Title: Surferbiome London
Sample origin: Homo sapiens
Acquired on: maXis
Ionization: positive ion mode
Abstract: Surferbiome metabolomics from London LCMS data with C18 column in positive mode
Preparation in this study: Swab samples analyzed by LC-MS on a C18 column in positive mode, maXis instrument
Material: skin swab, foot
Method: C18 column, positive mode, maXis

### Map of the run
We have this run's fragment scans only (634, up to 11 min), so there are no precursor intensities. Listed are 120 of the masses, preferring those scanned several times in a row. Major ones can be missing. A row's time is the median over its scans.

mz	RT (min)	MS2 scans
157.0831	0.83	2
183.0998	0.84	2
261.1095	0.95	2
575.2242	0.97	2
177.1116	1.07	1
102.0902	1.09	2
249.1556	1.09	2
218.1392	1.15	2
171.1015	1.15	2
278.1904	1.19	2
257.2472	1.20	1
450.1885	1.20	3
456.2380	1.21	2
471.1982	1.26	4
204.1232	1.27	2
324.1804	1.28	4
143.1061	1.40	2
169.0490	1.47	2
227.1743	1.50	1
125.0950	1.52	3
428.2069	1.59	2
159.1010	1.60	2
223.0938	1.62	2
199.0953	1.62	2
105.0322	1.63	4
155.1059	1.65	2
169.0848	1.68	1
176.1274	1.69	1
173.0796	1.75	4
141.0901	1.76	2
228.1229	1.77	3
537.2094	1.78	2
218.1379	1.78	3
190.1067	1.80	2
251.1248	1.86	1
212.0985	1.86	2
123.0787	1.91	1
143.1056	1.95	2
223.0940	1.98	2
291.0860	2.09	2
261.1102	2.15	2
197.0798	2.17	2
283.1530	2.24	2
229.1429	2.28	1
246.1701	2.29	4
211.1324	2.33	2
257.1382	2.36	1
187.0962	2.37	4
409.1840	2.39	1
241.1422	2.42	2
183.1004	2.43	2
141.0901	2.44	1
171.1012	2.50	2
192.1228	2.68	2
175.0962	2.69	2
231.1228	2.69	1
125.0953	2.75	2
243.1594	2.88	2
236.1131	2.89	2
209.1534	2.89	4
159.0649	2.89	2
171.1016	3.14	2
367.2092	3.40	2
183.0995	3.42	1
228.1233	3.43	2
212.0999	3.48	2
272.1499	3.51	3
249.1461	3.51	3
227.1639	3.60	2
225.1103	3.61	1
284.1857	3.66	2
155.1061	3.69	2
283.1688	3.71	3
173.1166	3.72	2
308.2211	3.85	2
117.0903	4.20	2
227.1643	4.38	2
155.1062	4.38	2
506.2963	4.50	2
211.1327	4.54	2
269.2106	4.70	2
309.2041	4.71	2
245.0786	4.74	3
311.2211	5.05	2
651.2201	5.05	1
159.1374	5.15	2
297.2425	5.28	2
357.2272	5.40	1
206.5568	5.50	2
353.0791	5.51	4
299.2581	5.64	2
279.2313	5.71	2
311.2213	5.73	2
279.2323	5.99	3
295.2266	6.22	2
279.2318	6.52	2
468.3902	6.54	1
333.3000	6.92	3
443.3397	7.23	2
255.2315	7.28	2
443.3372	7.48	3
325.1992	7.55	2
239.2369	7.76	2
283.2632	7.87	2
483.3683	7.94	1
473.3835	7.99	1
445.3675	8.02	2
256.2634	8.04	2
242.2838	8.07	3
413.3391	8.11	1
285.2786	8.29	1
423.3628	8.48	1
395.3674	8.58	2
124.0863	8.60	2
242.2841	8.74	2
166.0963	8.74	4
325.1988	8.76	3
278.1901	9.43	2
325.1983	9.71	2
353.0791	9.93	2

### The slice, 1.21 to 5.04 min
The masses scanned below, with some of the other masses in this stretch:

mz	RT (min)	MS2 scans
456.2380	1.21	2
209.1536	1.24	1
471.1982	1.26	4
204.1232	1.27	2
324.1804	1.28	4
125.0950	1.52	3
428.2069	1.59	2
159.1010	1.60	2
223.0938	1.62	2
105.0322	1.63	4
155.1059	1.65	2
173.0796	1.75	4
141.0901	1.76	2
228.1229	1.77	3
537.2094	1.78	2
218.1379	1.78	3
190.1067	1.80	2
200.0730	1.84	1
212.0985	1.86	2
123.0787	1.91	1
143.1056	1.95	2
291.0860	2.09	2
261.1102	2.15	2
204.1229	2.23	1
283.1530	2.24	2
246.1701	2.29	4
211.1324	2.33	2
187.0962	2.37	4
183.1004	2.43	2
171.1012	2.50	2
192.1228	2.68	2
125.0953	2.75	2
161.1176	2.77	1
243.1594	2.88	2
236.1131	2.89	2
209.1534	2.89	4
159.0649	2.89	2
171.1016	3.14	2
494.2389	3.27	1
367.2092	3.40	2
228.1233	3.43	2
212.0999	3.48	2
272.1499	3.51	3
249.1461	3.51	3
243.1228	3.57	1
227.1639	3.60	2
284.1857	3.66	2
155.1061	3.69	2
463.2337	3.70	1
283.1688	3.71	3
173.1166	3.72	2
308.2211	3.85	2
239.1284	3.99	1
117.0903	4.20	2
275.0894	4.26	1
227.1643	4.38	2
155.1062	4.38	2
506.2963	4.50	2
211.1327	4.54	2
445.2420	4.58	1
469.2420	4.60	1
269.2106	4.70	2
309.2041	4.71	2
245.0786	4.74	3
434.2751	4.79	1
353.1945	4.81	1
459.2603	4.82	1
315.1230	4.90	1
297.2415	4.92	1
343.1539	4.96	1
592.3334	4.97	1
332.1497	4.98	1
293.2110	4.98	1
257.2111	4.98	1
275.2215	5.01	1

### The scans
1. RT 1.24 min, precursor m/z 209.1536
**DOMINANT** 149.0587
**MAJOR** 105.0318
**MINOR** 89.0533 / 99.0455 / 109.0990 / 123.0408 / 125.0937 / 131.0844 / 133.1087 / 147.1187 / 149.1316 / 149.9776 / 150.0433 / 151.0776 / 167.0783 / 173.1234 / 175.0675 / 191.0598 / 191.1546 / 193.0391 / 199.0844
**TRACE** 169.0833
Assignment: Small ions: 149.1316 C11H17+. No formula scored well. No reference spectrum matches.

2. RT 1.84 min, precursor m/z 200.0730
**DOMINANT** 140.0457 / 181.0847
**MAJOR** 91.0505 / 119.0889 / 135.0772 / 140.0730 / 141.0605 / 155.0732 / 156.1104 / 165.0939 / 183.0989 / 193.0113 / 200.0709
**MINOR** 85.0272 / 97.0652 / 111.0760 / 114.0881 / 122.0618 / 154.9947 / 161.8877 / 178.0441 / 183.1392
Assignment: Small ions: 97.0652 C6H9O+, 85.0272 C4H5O2+. No formula scored well. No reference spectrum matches.

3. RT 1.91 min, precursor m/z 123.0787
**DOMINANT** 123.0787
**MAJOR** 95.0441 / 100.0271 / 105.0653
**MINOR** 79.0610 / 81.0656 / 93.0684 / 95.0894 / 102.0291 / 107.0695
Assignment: Precursor loses CH2O to 93.0684. No formula scored well. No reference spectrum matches.

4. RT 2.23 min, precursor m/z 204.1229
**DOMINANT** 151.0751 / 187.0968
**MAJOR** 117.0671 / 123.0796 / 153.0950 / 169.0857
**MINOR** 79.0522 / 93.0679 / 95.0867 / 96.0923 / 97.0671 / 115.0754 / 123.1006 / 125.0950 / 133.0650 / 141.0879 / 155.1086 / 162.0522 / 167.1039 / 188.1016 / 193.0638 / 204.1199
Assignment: Ion formula C9H18NO4+; adduct and structure open.
Assigned peaks: m/z 204.1199 C9H18NO4+ (precursor); m/z 187.0968 C9H15O4+ (NH3 lost); m/z 169.0857 C9H13O3+ (H2O + NH3 lost); m/z 151.0751 C9H11O2+ (2 H2O + NH3 lost); m/z 133.0650 C9H9O+; m/z 125.0950 C8H13O+ (CH5NO3 lost); m/z 123.0796 C8H11O+; m/z 115.0754 C6H11O2+ (C3H7NO2 lost)

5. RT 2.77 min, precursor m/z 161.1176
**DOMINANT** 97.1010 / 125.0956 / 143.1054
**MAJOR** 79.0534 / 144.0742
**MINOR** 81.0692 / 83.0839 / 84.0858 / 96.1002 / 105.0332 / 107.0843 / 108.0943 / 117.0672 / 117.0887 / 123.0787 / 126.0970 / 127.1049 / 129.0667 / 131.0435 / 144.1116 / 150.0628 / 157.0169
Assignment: C8H17O3+; most likely C8H16O3 as [M+H]+. No structure assigned.
Assigned peaks: m/z 143.1054 C8H15O2+ (H2O lost); m/z 125.0956 C8H13O+ (2 H2O lost); m/z 107.0843 C8H11+ (3 H2O lost); m/z 97.1010 C7H13+ (CH2O2 + H2O lost); m/z 81.0692 C6H9+; m/z 79.0534 C6H7+

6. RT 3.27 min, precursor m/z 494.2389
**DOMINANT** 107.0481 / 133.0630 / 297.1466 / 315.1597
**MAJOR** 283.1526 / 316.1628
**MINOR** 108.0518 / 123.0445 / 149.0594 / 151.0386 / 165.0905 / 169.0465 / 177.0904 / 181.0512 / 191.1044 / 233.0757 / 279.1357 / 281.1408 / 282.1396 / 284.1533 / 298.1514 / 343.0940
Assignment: Ion formula C25H36NO9+; adduct and structure open. Class: Diarylheptanoids.
Assigned peaks: m/z 297.1466 C19H21O3+ (C6H15NO6 lost); m/z 283.1526 C15H23O5+; m/z 181.0512 C12H7NO+•; m/z 177.0904 C11H13O2+; m/z 165.0905 C10H13O2+; m/z 151.0386 C8H7O3+; m/z 149.0594 C9H9O2+; m/z 123.0445 C7H7O2+; m/z 107.0481 C7H7O+

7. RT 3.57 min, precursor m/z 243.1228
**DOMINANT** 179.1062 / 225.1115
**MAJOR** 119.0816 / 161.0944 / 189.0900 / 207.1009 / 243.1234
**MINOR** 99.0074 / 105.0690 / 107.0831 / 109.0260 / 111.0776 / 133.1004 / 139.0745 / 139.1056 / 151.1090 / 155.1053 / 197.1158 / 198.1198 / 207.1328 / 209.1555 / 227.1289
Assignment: Ion formula C12H19O5+; adduct and structure open.
Assigned peaks: m/z 243.1234 C12H19O5+ (precursor); m/z 225.1115 C12H17O4+ (H2O lost); m/z 207.1009 C12H15O3+ (2 H2O lost); m/z 197.1158 C11H17O3+ (CH2O2 lost); m/z 189.0900 C12H13O2+ (3 H2O lost); m/z 179.1062 C11H15O2+ (CH2O2 + H2O lost); m/z 155.1053 C9H15O2+ (C3H4O3 lost); m/z 139.0745 C8H11O2+ (C4H8O3 lost); m/z 133.1004 C10H13+ (C2H6O5 lost); m/z 105.0690 C8H9+ (C4H10O5 lost); m/z 99.0074 C4H3O3+ (C8H16O2 lost)

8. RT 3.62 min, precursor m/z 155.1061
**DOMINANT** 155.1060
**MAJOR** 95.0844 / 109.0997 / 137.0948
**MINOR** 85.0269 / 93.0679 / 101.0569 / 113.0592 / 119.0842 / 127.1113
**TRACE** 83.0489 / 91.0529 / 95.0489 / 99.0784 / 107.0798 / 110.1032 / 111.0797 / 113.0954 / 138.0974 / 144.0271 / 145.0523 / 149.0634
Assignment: Ion formula C9H15O2+; adduct and structure open.
Assigned peaks: m/z 155.1060 C9H15O2+ (precursor); m/z 137.0948 C9H13O+ (H2O lost); m/z 127.1113 C8H15O+ (CO lost); m/z 119.0842 C9H11+ (2 H2O lost); m/z 113.0954 C7H13O+ (C2H2O lost); m/z 113.0592 C6H9O2+ (C3H6 lost); m/z 111.0797 C7H11O+ (C2H4O lost); m/z 95.0844 C7H11+ (C2H4O2 lost); m/z 95.0489 C6H7O+ (C3H8O lost); m/z 91.0529 C7H7+; m/z 83.0489 C5H7O+ (C4H8O lost)

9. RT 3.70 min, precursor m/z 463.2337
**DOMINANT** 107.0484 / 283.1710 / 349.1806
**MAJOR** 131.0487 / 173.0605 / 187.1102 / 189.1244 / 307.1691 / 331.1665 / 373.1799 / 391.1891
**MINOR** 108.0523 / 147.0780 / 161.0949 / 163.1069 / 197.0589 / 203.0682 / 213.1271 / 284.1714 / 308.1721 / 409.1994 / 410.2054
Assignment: C25H35O8+; most likely C25H34O8 as [M+H]+. No structure assigned.
Candidates for C25H34O8 [M+H]+, with the chance of each: OCC1OC(OC(CCCCc2ccc(O)cc2)CCc2ccc(O)cc2)C(O)C(O)C1O 0.10; other 0.90
Assigned peaks: m/z 410.2054 C25H30O5+•; m/z 409.1994 C25H29O5+ (3 H2O lost); m/z 391.1891 C25H27O4+; m/z 373.1799 C25H25O3+; m/z 349.1806 C23H25O3+; m/z 331.1665 C23H23O2+; m/z 213.1271 C15H17O+; m/z 203.0682 C12H11O3+; m/z 197.0589 C13H9O2+; m/z 187.1102 C13H15O+; m/z 161.0949 C11H13O+; m/z 131.0487 C9H7O+; m/z 107.0484 C7H7O+

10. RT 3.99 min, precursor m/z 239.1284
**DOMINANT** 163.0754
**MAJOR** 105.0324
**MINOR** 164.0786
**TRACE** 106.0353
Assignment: C13H19O4+; most likely C13H18O4 as [M+H]+. No structure assigned. Class: Benzene and substituted derivatives.
Candidates for C13H18O4 [M+H]+, with the chance of each: 1-(2-hydroxypropoxy)propan-2-yl benzoate, CC(O)COCC(C)OC(=O)c1ccccc1 0.19; 1-(1-hydroxypropan-2-yloxy)propan-2-yl benzoate, CC(CO)OCC(C)OC(=O)c1ccccc1 0.09; 2-(2-hydroxypropoxy)propyl benzoate, CC(O)COC(C)COC(=O)c1ccccc1 0.08; 3-(3-hydroxypropoxy)propyl benzoate, O=C(OCCCOCCCO)c1ccccc1 0.06; 2-(1-hydroxypropan-2-yloxy)propyl benzoate, CC(CO)OC(C)COC(=O)c1ccccc1 0.04; other 0.54
Assigned peaks: m/z 163.0754 C10H11O2+ (C3H8O2 lost); m/z 105.0324 C7H5O+ (C6H14O3 lost)

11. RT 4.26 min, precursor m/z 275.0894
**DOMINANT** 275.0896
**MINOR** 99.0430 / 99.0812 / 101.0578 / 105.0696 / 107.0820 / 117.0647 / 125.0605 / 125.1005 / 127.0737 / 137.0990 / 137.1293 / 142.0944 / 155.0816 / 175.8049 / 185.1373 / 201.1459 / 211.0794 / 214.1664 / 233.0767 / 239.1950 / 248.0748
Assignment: Best ion formula, uncertain: C13H16NaO5+.

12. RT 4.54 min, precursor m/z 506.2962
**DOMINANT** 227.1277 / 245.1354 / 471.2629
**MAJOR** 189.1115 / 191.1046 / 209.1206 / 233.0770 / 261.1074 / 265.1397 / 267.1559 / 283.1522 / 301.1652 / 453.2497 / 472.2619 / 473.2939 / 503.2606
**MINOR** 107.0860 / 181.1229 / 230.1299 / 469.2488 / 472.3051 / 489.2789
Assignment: Best ion formula, uncertain: C24H44NO10+. This scan alone may not settle the call.

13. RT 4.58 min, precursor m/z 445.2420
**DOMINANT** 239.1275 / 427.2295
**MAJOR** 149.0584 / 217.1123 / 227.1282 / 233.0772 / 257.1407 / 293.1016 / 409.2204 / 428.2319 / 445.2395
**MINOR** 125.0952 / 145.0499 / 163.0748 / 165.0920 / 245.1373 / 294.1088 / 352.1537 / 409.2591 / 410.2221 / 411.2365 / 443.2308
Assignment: Precursor loses H2O to 427.2295, 2 H2O to 409.2204. Ranked ion formulas (unconfirmed): C24H31F2N4O2+, score 0.15. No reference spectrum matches.

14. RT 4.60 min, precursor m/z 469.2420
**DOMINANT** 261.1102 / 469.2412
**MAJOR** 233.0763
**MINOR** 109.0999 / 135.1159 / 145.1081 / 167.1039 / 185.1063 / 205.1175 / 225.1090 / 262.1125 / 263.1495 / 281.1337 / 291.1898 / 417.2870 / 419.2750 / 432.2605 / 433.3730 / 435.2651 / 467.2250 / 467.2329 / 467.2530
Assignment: Small ions: 135.1159 C10H15+, 109.0999 C8H13+. No formula scored well. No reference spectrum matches.

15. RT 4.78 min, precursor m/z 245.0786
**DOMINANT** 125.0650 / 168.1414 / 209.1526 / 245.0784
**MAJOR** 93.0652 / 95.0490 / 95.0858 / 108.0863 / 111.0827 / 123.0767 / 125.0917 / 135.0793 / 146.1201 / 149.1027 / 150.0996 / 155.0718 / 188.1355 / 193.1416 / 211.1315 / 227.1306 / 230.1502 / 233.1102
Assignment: Best ion formula, uncertain: C12H14NaO4+. Much of the strong signal is not assigned to this ion.

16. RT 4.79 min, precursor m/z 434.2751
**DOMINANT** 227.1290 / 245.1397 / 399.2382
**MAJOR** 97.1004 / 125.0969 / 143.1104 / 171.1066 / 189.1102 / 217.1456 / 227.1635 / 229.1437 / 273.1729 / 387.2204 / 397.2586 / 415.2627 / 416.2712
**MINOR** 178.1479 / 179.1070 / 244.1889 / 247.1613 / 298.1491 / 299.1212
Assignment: Small ions: 97.1004 C7H13+. No formula scored well. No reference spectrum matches.

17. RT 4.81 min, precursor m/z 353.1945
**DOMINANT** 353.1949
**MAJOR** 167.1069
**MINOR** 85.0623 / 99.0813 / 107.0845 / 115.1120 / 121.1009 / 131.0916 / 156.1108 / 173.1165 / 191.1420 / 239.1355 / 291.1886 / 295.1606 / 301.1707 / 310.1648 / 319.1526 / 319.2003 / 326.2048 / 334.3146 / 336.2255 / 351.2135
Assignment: Best ion formula, uncertain: C19H29O6+. This scan alone may not settle the call.

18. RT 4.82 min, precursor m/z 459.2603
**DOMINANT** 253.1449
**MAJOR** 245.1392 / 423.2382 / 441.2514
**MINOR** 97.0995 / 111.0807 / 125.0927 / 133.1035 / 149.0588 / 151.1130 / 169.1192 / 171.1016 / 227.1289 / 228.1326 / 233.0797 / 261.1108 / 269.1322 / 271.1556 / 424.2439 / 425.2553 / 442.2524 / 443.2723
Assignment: Best ion formula, uncertain: C23H39O9+. This spectrum alone may not be enough to confirm it.

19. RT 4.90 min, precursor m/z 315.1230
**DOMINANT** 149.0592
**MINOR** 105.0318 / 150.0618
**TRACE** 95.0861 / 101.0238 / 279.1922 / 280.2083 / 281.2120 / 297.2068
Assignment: [M+H]+ of C18H18O5; best candidate, uncertain: Diethylene glycol dibenzoate, O=C(OCCOCCOC(=O)c1ccccc1)c1ccccc1. This scan alone may not settle the call.
Candidates for C18H18O5 [M+H]+, with the chance of each: Diethylene glycol dibenzoate, O=C(OCCOCCOC(=O)c1ccccc1)c1ccccc1 0.50; other 0.50
Assigned peaks: m/z 149.0592 C9H9O2+ (C9H10O3 lost); m/z 101.0238 C4H5O3+

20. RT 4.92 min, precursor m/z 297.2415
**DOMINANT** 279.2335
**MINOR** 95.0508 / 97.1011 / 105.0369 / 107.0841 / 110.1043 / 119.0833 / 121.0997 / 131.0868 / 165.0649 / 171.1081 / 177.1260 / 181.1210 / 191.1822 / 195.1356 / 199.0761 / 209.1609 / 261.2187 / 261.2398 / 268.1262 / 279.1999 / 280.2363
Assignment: Ion formula C18H33O3+; adduct and structure open. This scan alone may not settle the call.

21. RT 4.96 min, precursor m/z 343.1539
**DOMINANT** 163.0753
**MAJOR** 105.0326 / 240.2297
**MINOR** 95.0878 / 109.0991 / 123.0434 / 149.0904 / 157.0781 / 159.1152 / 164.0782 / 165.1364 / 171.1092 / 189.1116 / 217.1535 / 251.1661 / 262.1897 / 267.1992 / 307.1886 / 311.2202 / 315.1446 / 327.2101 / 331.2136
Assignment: C20H23O5+; most likely C20H22O5 as [M+H]+. No structure assigned.

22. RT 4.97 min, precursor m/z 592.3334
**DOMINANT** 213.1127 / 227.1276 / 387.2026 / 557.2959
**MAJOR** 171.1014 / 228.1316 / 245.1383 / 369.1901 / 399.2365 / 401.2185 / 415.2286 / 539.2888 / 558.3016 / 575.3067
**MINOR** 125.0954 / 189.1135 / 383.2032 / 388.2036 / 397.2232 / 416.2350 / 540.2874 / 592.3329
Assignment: Ion formula C28H50NO12+; adduct and structure open.
Assigned peaks: m/z 592.3329 C28H50NO12+ (precursor); m/z 575.3067 C28H47O12+ (NH3 lost); m/z 557.2959 C28H45O11+ (H2O + NH3 lost); m/z 540.2874 C28H44O10+•; m/z 415.2286 C21H35O8+ (C7H15NO4 lost); m/z 399.2365 C21H35O7+ (C7H15NO5 lost); m/z 383.2032 C20H31O7+; m/z 369.1901 C19H29O7+; m/z 245.1383 C12H21O5+; m/z 227.1276 C12H19O4+; m/z 213.1127 C14H15NO+•; m/z 189.1135 C12H15NO+•; m/z 171.1014 C9H15O3+; m/z 125.0954 C8H13O+

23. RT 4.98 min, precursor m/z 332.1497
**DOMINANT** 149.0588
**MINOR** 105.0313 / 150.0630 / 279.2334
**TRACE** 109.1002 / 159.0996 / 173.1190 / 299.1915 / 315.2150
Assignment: Best ion formula, uncertain: C18H22NO5+. This scan alone may not settle the call.
Assigned peaks: m/z 149.0588 C9H9O2+ (C9H13NO3 lost)

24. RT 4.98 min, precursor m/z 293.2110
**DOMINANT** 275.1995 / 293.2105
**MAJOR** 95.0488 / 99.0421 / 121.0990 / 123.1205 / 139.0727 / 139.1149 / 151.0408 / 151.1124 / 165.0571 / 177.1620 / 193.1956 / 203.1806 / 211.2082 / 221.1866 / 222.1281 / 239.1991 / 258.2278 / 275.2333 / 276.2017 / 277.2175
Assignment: Best ion formula, uncertain: C18H29O3+. Much of the strong signal is not assigned to this ion.

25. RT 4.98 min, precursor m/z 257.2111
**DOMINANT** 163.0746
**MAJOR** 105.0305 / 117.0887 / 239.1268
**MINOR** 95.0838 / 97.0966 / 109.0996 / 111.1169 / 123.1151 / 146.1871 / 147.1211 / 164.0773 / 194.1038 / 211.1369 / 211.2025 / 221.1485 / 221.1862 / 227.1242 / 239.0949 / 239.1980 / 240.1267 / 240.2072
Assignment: Best ion formula, uncertain: C15H29O3+. Much of the strong signal is not assigned to this ion.

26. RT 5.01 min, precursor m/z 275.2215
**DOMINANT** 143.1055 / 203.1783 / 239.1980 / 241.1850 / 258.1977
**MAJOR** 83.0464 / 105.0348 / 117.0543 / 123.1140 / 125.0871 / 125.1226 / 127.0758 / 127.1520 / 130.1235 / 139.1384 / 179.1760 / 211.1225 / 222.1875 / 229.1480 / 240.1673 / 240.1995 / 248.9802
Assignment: Ion formula C15H31O4+; adduct and structure open. This scan alone may not settle the call. Much of the strong signal is not assigned to this ion.

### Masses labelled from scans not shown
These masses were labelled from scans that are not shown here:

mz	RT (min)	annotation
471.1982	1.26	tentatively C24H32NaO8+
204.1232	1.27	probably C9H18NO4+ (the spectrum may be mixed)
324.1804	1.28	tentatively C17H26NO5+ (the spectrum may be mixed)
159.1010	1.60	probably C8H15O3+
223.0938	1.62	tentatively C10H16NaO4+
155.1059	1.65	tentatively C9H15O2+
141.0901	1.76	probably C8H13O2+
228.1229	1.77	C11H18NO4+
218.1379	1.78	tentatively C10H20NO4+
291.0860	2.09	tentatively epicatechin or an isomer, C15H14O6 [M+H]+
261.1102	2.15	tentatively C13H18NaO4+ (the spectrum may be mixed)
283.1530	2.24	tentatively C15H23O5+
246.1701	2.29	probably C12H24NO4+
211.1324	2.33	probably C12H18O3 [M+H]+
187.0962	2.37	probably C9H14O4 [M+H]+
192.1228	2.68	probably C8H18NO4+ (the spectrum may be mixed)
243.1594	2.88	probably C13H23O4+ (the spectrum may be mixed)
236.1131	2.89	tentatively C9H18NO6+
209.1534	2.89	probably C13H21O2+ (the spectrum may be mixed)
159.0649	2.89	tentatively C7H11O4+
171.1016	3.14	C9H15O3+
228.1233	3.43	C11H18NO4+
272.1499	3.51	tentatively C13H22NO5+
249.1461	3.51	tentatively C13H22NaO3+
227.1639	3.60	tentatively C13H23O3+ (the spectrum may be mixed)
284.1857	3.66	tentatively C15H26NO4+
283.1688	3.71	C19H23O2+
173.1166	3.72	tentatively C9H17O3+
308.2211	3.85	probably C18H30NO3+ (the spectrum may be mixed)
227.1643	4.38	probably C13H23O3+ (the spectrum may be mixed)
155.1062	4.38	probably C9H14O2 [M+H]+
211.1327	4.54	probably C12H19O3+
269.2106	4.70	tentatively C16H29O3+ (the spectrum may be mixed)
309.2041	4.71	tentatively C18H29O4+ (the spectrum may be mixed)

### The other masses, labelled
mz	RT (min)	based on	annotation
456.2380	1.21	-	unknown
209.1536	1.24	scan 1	unknown
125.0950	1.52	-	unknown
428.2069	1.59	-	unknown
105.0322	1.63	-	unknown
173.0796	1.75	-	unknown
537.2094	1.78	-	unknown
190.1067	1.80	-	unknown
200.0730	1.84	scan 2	unknown
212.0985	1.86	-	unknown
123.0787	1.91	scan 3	unknown
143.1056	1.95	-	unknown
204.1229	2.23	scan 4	C9H18NO4+
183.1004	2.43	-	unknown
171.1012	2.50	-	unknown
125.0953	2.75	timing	probably [M+H-2H2O]+ of the molecule that gives 161.1176 (C8H16O3)
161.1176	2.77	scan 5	probably C8H16O3 [M+H]+
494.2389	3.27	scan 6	C25H36NO9+
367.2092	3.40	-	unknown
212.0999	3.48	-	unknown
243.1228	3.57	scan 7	C12H19O5+
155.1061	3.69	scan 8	C9H15O2+
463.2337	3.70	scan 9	probably C25H34O8 [M+H]+
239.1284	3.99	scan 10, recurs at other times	probably C13H18O4 [M+H]+ (perhaps background, or a peak's tail)
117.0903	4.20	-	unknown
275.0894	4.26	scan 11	tentatively C13H16NaO5+
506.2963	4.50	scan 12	tentatively C24H44NO10+
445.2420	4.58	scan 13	unknown
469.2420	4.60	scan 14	unknown
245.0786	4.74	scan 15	tentatively C12H14NaO4+ (the spectrum may be mixed)
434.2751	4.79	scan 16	unknown
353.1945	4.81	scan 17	tentatively C19H29O6+
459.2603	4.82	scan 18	tentatively C23H39O9+
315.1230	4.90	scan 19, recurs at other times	tentatively Diethylene glycol dibenzoate, C18H18O5 [M+H]+, usually a lab contaminant (perhaps background, or a peak's tail)
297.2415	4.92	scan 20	probably C18H33O3+
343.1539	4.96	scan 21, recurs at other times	probably C20H22O5 [M+H]+ (perhaps background, or a peak's tail)
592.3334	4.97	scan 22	C28H50NO12+
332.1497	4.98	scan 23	tentatively C18H22NO5+
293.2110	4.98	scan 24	tentatively C18H29O3+ (the spectrum may be mixed)
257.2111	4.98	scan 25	tentatively C15H29O3+ (the spectrum may be mixed)
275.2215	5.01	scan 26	probably C15H31O4+ (the spectrum may be mixed)

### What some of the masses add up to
- At 2.77 min, 2 masses probably come from one molecule, C8H16O3: 161.1176 [M+H]+ and 125.0953 [M+H-2H2O]+.